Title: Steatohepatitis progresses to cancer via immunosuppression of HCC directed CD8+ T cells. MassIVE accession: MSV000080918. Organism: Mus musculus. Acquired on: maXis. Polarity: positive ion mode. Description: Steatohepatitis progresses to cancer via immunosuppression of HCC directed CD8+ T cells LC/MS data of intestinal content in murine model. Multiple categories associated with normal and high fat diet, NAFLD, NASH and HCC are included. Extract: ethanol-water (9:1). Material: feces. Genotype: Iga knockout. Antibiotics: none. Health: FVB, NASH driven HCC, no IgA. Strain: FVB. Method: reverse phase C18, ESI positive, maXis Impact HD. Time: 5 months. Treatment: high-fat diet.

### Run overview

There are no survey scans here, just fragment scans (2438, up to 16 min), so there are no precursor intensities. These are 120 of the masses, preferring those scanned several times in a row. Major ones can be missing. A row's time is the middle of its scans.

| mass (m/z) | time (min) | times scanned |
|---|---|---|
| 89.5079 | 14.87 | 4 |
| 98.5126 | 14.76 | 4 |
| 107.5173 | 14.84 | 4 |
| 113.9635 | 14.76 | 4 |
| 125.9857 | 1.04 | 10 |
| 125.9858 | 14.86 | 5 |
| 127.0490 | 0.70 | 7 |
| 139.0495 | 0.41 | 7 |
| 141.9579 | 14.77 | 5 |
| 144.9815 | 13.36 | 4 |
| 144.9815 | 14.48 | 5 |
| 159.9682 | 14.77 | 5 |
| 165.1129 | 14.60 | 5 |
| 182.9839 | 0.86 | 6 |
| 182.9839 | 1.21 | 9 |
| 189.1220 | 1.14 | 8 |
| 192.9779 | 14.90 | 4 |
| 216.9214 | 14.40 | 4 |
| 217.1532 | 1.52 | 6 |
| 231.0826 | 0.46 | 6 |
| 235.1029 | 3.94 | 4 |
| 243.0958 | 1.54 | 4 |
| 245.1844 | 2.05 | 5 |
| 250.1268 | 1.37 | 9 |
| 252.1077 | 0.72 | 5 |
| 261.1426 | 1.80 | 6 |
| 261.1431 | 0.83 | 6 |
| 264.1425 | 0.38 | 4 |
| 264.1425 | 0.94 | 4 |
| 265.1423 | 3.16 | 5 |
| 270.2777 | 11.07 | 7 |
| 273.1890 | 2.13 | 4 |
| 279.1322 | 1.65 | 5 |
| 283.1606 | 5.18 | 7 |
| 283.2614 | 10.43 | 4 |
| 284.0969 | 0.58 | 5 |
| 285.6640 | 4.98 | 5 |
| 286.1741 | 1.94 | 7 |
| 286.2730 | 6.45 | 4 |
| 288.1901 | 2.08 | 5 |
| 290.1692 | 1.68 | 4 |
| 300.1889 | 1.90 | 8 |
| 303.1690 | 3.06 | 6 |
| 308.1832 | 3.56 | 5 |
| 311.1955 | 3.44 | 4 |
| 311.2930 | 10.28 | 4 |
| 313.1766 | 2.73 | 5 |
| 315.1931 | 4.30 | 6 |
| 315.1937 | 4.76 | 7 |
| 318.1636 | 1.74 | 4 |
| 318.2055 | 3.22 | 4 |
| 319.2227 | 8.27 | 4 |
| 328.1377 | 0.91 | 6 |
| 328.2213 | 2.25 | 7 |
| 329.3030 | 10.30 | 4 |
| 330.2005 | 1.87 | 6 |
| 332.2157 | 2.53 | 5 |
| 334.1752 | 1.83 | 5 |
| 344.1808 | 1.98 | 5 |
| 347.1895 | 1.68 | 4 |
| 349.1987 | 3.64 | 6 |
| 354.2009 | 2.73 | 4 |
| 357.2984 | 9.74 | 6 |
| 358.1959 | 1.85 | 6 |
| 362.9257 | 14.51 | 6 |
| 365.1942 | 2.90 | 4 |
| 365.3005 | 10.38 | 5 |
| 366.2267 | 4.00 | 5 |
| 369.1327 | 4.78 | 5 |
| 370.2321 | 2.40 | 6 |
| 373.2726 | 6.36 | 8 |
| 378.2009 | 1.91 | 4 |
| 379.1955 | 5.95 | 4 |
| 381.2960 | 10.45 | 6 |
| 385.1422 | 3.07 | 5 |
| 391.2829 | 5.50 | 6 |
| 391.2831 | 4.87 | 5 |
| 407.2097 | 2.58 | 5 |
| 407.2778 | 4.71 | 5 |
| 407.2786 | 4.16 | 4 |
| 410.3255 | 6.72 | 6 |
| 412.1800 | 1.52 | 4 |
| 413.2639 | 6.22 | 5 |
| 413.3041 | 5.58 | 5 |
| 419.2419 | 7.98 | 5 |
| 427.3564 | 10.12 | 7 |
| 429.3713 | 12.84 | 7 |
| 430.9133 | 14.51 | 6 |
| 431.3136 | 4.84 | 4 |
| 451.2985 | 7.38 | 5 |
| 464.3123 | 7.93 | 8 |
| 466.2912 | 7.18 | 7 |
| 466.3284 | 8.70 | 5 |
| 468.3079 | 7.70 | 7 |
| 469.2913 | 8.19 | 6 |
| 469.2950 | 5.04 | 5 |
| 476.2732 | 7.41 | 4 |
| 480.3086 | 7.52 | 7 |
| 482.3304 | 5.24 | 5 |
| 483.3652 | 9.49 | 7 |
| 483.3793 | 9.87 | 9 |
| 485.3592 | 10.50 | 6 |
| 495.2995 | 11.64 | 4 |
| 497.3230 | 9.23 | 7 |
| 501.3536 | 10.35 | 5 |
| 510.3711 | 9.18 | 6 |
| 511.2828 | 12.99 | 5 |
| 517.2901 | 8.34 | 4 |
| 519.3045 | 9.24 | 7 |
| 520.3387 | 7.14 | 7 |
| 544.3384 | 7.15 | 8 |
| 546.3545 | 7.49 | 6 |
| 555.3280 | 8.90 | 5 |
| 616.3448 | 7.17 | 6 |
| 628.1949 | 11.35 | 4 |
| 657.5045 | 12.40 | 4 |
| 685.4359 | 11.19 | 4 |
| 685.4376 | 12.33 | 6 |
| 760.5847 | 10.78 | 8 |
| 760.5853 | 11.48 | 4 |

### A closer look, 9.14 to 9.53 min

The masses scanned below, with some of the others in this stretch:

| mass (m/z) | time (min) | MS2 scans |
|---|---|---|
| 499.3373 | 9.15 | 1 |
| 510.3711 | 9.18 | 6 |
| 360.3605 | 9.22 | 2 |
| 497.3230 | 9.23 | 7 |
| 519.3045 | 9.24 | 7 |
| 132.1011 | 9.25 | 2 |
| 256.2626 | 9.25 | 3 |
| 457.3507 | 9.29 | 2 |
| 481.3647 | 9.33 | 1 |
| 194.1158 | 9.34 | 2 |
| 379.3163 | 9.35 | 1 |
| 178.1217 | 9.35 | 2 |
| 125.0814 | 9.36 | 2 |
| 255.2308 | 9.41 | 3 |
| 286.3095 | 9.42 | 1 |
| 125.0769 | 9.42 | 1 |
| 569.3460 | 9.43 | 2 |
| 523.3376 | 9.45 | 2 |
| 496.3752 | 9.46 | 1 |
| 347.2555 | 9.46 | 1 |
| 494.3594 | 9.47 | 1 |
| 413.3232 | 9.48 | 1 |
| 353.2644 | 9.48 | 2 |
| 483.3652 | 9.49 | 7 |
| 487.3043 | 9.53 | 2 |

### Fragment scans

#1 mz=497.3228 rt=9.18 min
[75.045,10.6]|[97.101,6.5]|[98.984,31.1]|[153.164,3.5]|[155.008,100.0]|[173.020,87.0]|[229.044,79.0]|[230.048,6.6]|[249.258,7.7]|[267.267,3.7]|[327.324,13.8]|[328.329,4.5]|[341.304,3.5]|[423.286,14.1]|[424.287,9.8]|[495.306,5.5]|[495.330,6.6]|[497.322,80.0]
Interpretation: Probably LPG O-18:1, C24H49O8P, as [M+H]+.
Peak formulas, by exact mass: m/z 75.045 C3H7O2+; m/z 97.101 C7H13+; m/z 98.984 H4O4P+; m/z 155.008 C3H8O5P+; m/z 173.020 C3H10O6P+; m/z 249.258 C18H33+; m/z 327.324 C21H43O2+ (C3H7O6P lost); m/z 423.286 C21H44O6P+ (C3H6O2 lost); m/z 497.322 C24H50O8P+ (precursor)

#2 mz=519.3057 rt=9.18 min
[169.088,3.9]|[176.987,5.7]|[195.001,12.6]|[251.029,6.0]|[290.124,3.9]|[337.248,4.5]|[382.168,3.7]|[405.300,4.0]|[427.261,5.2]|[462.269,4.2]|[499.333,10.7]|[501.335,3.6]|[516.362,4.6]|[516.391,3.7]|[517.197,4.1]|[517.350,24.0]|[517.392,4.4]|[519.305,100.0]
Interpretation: Elutes with scan 1, and together they fit one molecule, C24H49O8P, as [M+H]+ there and [M+Na]+ here. The ion is then C24H49NaO8P+.

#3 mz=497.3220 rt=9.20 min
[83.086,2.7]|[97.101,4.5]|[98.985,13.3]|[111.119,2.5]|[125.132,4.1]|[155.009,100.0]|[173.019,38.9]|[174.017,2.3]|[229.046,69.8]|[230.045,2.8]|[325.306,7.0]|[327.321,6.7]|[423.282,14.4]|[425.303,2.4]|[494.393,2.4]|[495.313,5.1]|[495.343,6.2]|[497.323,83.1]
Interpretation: Probably LPG O-18:1, C24H49O8P, as [M+H]+.
Peak formulas, by exact mass: m/z 97.101 C7H13+; m/z 98.985 H4O4P+; m/z 125.132 C9H17+; m/z 155.009 C3H8O5P+; m/z 173.019 C3H10O6P+; m/z 229.046 C6H14O7P+; m/z 423.282 C21H44O6P+ (C3H6O2 lost); m/z 497.323 C24H50O8P+ (precursor)

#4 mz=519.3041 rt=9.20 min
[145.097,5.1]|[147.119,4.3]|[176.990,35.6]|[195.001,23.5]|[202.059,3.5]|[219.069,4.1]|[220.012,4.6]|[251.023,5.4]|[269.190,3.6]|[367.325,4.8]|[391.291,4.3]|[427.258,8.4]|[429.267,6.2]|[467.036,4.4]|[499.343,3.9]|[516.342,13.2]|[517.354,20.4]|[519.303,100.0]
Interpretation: Comes out with scan 1, and together they fit one molecule, C24H49O8P, as [M+H]+ there and [M+Na]+ here. Probably LPG O-18:1, C24H49O8P, as [M+Na]+. Another ion of the same compound would help confirm this.
Peak formulas, by exact mass: m/z 176.990 C3H7NaO5P+; m/z 269.190 C19H25O+; m/z 519.303 C24H49NaO8P+ (precursor)

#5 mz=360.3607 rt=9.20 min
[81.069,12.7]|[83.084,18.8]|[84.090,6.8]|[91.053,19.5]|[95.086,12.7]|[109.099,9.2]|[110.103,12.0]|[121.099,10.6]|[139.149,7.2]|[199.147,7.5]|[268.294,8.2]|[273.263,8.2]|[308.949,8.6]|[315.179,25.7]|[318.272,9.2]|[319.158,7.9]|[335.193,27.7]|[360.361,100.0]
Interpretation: Ion formula C25H46N+; adduct and structure open. A better scan would help confirm this.

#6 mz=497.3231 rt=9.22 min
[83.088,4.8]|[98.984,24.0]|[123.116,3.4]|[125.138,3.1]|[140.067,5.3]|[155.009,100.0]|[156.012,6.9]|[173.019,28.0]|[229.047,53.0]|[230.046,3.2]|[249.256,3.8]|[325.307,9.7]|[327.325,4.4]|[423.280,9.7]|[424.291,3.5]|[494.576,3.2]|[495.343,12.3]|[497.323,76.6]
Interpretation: Probably LPG O-18:1, C24H49O8P, as [M+H]+.
Peak formulas, by exact mass: m/z 98.984 H4O4P+; m/z 155.009 C3H8O5P+; m/z 173.019 C3H10O6P+; m/z 325.307 C21H41O2+ (C3H9O6P lost); m/z 327.325 C21H43O2+ (C3H7O6P lost); m/z 497.323 C24H50O8P+ (precursor)

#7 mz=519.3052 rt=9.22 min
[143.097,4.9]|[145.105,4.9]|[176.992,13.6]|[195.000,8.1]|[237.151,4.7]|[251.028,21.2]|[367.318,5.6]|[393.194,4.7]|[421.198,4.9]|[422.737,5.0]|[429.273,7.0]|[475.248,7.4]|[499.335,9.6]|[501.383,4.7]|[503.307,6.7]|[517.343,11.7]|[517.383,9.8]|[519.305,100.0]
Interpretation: Comes out with scan 1, and together they fit one molecule, C24H49O8P, as [M+H]+ there and [M+Na]+ here. So this ion is probably C24H49NaO8P+.

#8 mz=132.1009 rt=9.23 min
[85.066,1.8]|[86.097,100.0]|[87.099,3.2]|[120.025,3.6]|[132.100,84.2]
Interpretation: Tentatively Leucine, CC(C)CC(N)C(=O)O or a related isomer (C6H13NO2, [M+H]+).
Peak formulas, by exact mass: m/z 86.097 C5H12N+ (CH2O2 lost); m/z 132.100 C6H14NO2+ (precursor)

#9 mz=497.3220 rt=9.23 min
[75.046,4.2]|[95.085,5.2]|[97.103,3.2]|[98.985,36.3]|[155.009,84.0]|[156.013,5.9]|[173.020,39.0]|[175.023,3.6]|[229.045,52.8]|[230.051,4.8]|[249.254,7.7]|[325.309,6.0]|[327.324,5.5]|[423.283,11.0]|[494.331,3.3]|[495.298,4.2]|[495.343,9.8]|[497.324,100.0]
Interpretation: Probably LPG O-18:1, C24H49O8P, as [M+H]+.
Peak formulas, by exact mass: m/z 95.085 C7H11+; m/z 98.985 H4O4P+; m/z 155.009 C3H8O5P+; m/z 173.020 C3H10O6P+; m/z 229.045 C6H14O7P+; m/z 325.309 C21H41O2+ (C3H9O6P lost); m/z 327.324 C21H43O2+ (C3H7O6P lost); m/z 423.283 C21H44O6P+ (C3H6O2 lost); m/z 497.324 C24H50O8P+ (precursor)

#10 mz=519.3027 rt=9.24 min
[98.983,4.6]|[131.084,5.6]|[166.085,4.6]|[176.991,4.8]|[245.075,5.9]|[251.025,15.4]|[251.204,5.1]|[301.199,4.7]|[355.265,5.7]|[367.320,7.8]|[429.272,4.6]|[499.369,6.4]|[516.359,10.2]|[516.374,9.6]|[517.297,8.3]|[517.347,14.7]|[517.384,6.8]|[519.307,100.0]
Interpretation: Elutes with scan 1, and the two masses fit one molecule, C24H49O8P, as [M+H]+ there and [M+Na]+ here. The ion is then C24H49NaO8P+.

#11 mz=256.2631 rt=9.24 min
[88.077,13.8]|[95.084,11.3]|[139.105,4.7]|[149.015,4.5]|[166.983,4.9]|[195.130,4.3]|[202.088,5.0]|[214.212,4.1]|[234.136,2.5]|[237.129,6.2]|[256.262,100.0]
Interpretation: Likely formula C16H33NO ([M+H]+, ion C16H34NO+).

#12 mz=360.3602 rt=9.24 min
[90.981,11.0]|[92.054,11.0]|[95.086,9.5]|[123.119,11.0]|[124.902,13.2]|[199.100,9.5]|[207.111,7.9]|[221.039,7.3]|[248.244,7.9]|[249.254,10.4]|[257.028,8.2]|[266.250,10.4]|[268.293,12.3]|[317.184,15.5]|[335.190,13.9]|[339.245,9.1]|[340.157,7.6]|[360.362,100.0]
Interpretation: Tentative composition C25H46N+. A better scan would help confirm this.

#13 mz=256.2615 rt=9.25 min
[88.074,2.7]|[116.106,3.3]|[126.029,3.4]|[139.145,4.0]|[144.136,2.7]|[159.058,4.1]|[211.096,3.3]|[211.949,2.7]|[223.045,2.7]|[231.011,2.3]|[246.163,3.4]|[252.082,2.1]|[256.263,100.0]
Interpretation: Ion formula C16H34NO+; adduct and structure open. A better scan would help confirm this.

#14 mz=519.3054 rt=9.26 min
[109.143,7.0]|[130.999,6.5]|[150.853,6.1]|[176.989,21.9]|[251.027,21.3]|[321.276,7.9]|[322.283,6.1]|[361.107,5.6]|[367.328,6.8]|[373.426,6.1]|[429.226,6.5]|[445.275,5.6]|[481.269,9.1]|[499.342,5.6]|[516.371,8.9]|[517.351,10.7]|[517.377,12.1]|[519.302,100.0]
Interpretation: Comes out with scan 1, and the two masses fit one molecule, C24H49O8P, as [M+H]+ there and [M+Na]+ here. That would make the ion C24H49NaO8P+.

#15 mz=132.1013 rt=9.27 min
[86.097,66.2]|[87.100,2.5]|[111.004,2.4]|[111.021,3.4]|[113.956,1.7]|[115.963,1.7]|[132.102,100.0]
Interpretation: Tentatively Leucine, CC(C)CC(N)C(=O)O or a related isomer (C6H13NO2, [M+H]+).
Peak formulas, by exact mass: m/z 86.097 C5H12N+ (CH2O2 lost); m/z 132.102 C6H14NO2+ (precursor)

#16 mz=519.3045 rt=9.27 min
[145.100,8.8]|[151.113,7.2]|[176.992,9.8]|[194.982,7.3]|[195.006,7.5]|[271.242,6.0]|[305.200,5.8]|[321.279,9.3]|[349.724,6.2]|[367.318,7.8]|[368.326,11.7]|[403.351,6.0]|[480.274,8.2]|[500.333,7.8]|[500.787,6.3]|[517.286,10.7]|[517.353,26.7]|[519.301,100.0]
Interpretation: Elutes with scan 1, and the two masses fit one molecule, C24H49O8P, as [M+H]+ there and [M+Na]+ here. So this ion is probably C24H49NaO8P+.
Peak formulas, by exact mass: m/z 151.113 C10H15O+; m/z 176.992 C3H7NaO5P+; m/z 271.242 C20H31+; m/z 321.279 C21H37O2+; m/z 519.301 C24H49NaO8P+ (precursor)

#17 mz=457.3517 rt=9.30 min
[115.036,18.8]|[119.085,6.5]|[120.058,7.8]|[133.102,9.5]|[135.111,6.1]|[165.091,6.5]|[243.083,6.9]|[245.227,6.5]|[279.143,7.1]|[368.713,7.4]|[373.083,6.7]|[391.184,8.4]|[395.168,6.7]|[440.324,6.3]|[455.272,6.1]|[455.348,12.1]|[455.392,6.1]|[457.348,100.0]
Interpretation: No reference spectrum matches. No formula scored well. Neutral losses: NH3 to 440.324. Fragments with one fitting formula: 135.111 C5H15N2O2+, 133.102 C10H13+.

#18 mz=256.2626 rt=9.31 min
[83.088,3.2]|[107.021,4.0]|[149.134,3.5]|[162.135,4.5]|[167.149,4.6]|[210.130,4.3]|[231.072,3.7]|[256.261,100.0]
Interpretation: Ion formula C16H34NO+; adduct and structure open. A better scan would help confirm this.

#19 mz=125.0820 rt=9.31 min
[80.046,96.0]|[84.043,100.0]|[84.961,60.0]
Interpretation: Ion formula C5H9N4+; adduct and structure open. A better scan would help confirm this.

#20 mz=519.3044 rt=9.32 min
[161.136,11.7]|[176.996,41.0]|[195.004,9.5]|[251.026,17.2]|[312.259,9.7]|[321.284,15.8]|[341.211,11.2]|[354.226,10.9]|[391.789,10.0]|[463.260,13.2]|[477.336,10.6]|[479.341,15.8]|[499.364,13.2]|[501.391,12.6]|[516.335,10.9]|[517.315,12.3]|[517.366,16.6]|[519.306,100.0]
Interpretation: Elutes with scan 1, and together they fit one molecule, C24H49O8P, as [M+H]+ there and [M+Na]+ here. That would make the ion C24H49NaO8P+.

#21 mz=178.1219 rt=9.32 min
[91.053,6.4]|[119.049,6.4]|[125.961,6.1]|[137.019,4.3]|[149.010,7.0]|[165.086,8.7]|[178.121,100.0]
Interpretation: Tentative composition C11H16NO+.

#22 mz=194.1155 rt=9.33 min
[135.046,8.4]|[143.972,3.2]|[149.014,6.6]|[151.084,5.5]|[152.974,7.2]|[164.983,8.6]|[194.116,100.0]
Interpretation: Tentative composition C11H16NO2+. A better scan would help confirm this.

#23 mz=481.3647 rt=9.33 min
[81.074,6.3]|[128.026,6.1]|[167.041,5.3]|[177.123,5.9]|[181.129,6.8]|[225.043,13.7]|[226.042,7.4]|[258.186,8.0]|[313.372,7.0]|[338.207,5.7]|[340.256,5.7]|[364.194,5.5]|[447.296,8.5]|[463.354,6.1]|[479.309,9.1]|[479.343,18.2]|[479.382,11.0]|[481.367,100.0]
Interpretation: Tentative composition C30H50NaO3+. Another ion of the same compound would help confirm this.

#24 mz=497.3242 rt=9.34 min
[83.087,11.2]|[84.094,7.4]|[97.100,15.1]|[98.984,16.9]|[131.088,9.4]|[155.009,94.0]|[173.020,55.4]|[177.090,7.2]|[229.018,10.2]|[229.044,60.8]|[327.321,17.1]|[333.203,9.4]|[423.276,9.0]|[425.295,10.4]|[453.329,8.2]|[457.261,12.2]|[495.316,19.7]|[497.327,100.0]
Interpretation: A weak lead: LPG O-18:1, C24H49O8P, [M+H]+. A better scan would help confirm this.
Peak formulas, by exact mass: m/z 83.087 C6H11+; m/z 97.100 C7H13+; m/z 98.984 H4O4P+; m/z 155.009 C3H8O5P+; m/z 173.020 C3H10O6P+; m/z 177.090 C11H13O2+; m/z 453.329 C23H50O6P+ (CO2 lost); m/z 497.327 C24H50O8P+ (precursor)

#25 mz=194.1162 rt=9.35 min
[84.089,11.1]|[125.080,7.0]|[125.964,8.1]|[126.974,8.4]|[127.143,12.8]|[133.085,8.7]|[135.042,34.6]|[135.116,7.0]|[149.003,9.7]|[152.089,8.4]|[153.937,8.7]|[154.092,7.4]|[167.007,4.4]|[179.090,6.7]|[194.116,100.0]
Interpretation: Tentative composition C11H16NO2+. A better scan would help confirm this.

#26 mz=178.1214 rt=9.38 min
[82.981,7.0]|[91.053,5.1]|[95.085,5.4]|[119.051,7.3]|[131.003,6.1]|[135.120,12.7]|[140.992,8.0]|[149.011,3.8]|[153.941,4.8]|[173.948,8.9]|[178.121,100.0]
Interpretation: Ion formula C11H16NO+; adduct and structure open. A better scan would help confirm this.

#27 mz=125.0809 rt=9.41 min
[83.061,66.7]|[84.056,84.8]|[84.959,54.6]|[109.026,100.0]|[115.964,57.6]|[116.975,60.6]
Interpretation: Tentative composition C5H9N4+. A better scan would help confirm this.

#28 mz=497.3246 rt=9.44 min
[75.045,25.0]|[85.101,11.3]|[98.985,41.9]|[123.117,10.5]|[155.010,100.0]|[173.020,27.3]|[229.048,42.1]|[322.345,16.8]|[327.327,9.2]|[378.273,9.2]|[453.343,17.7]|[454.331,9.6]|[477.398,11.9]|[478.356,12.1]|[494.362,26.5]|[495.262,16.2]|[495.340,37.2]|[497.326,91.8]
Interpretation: A weak lead: LPG O-18:1, C24H49O8P, [M+H]+. A better scan would help confirm this.
Peak formulas, by exact mass: m/z 75.045 C3H7O2+; m/z 85.101 C6H13+; m/z 98.985 H4O4P+; m/z 123.117 C9H15+; m/z 155.010 C3H8O5P+; m/z 173.020 C3H10O6P+; m/z 327.327 C21H43O2+ (C3H7O6P lost); m/z 497.326 C24H50O8P+ (precursor)

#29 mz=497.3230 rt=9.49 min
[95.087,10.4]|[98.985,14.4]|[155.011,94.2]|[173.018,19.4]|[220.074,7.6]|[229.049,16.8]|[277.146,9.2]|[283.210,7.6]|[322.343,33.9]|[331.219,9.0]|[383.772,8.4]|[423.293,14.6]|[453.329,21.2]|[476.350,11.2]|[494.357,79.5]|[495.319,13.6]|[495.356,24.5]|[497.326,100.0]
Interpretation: A weak lead: LPG O-18:1, C24H49O8P, [M+H]+.

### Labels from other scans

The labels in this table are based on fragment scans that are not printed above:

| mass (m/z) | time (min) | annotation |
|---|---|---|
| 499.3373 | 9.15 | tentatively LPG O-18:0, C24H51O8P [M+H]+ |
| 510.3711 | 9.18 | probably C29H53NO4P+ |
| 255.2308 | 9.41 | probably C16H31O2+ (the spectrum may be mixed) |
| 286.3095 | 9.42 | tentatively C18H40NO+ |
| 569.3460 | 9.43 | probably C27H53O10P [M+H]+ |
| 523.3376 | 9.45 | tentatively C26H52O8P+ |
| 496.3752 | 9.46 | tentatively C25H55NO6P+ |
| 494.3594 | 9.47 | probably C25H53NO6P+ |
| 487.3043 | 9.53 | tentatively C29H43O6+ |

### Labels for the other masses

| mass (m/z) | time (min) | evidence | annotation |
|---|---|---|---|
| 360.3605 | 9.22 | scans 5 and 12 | probably C25H46N+ |
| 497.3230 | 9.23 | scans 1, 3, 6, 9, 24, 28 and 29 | likely LPG O-18:1, C24H49O8P [M+H]+ |
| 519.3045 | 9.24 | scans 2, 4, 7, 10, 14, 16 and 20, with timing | probably [M+Na]+ of the molecule that gives 497.3230 (likely LPG O-18:1) |
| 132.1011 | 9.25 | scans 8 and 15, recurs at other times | tentatively Leucine or an isomer, C6H13NO2 [M+H]+ (perhaps background, or a peak's tail) |
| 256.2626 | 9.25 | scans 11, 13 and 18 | probably C16H33NO [M+H]+ |
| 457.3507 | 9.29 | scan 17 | unknown |
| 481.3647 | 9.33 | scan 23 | tentatively C30H50NaO3+ |
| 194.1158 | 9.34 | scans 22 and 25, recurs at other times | tentatively C11H16NO2+ (perhaps background, or a peak's tail) |
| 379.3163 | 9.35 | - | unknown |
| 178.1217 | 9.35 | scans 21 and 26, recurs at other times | tentatively C11H16NO+ (perhaps background, or a peak's tail) |
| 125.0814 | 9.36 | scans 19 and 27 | probably C5H9N4+ |
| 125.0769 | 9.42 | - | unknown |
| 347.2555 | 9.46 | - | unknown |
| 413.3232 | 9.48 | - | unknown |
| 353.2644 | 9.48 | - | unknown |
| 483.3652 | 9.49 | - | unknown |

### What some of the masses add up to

- At 9.23 min, 2 masses probably come from one molecule, likely LPG O-18:1 (C24H49O8P): 497.3230 [M+H]+ and 519.3045 [M+Na]+.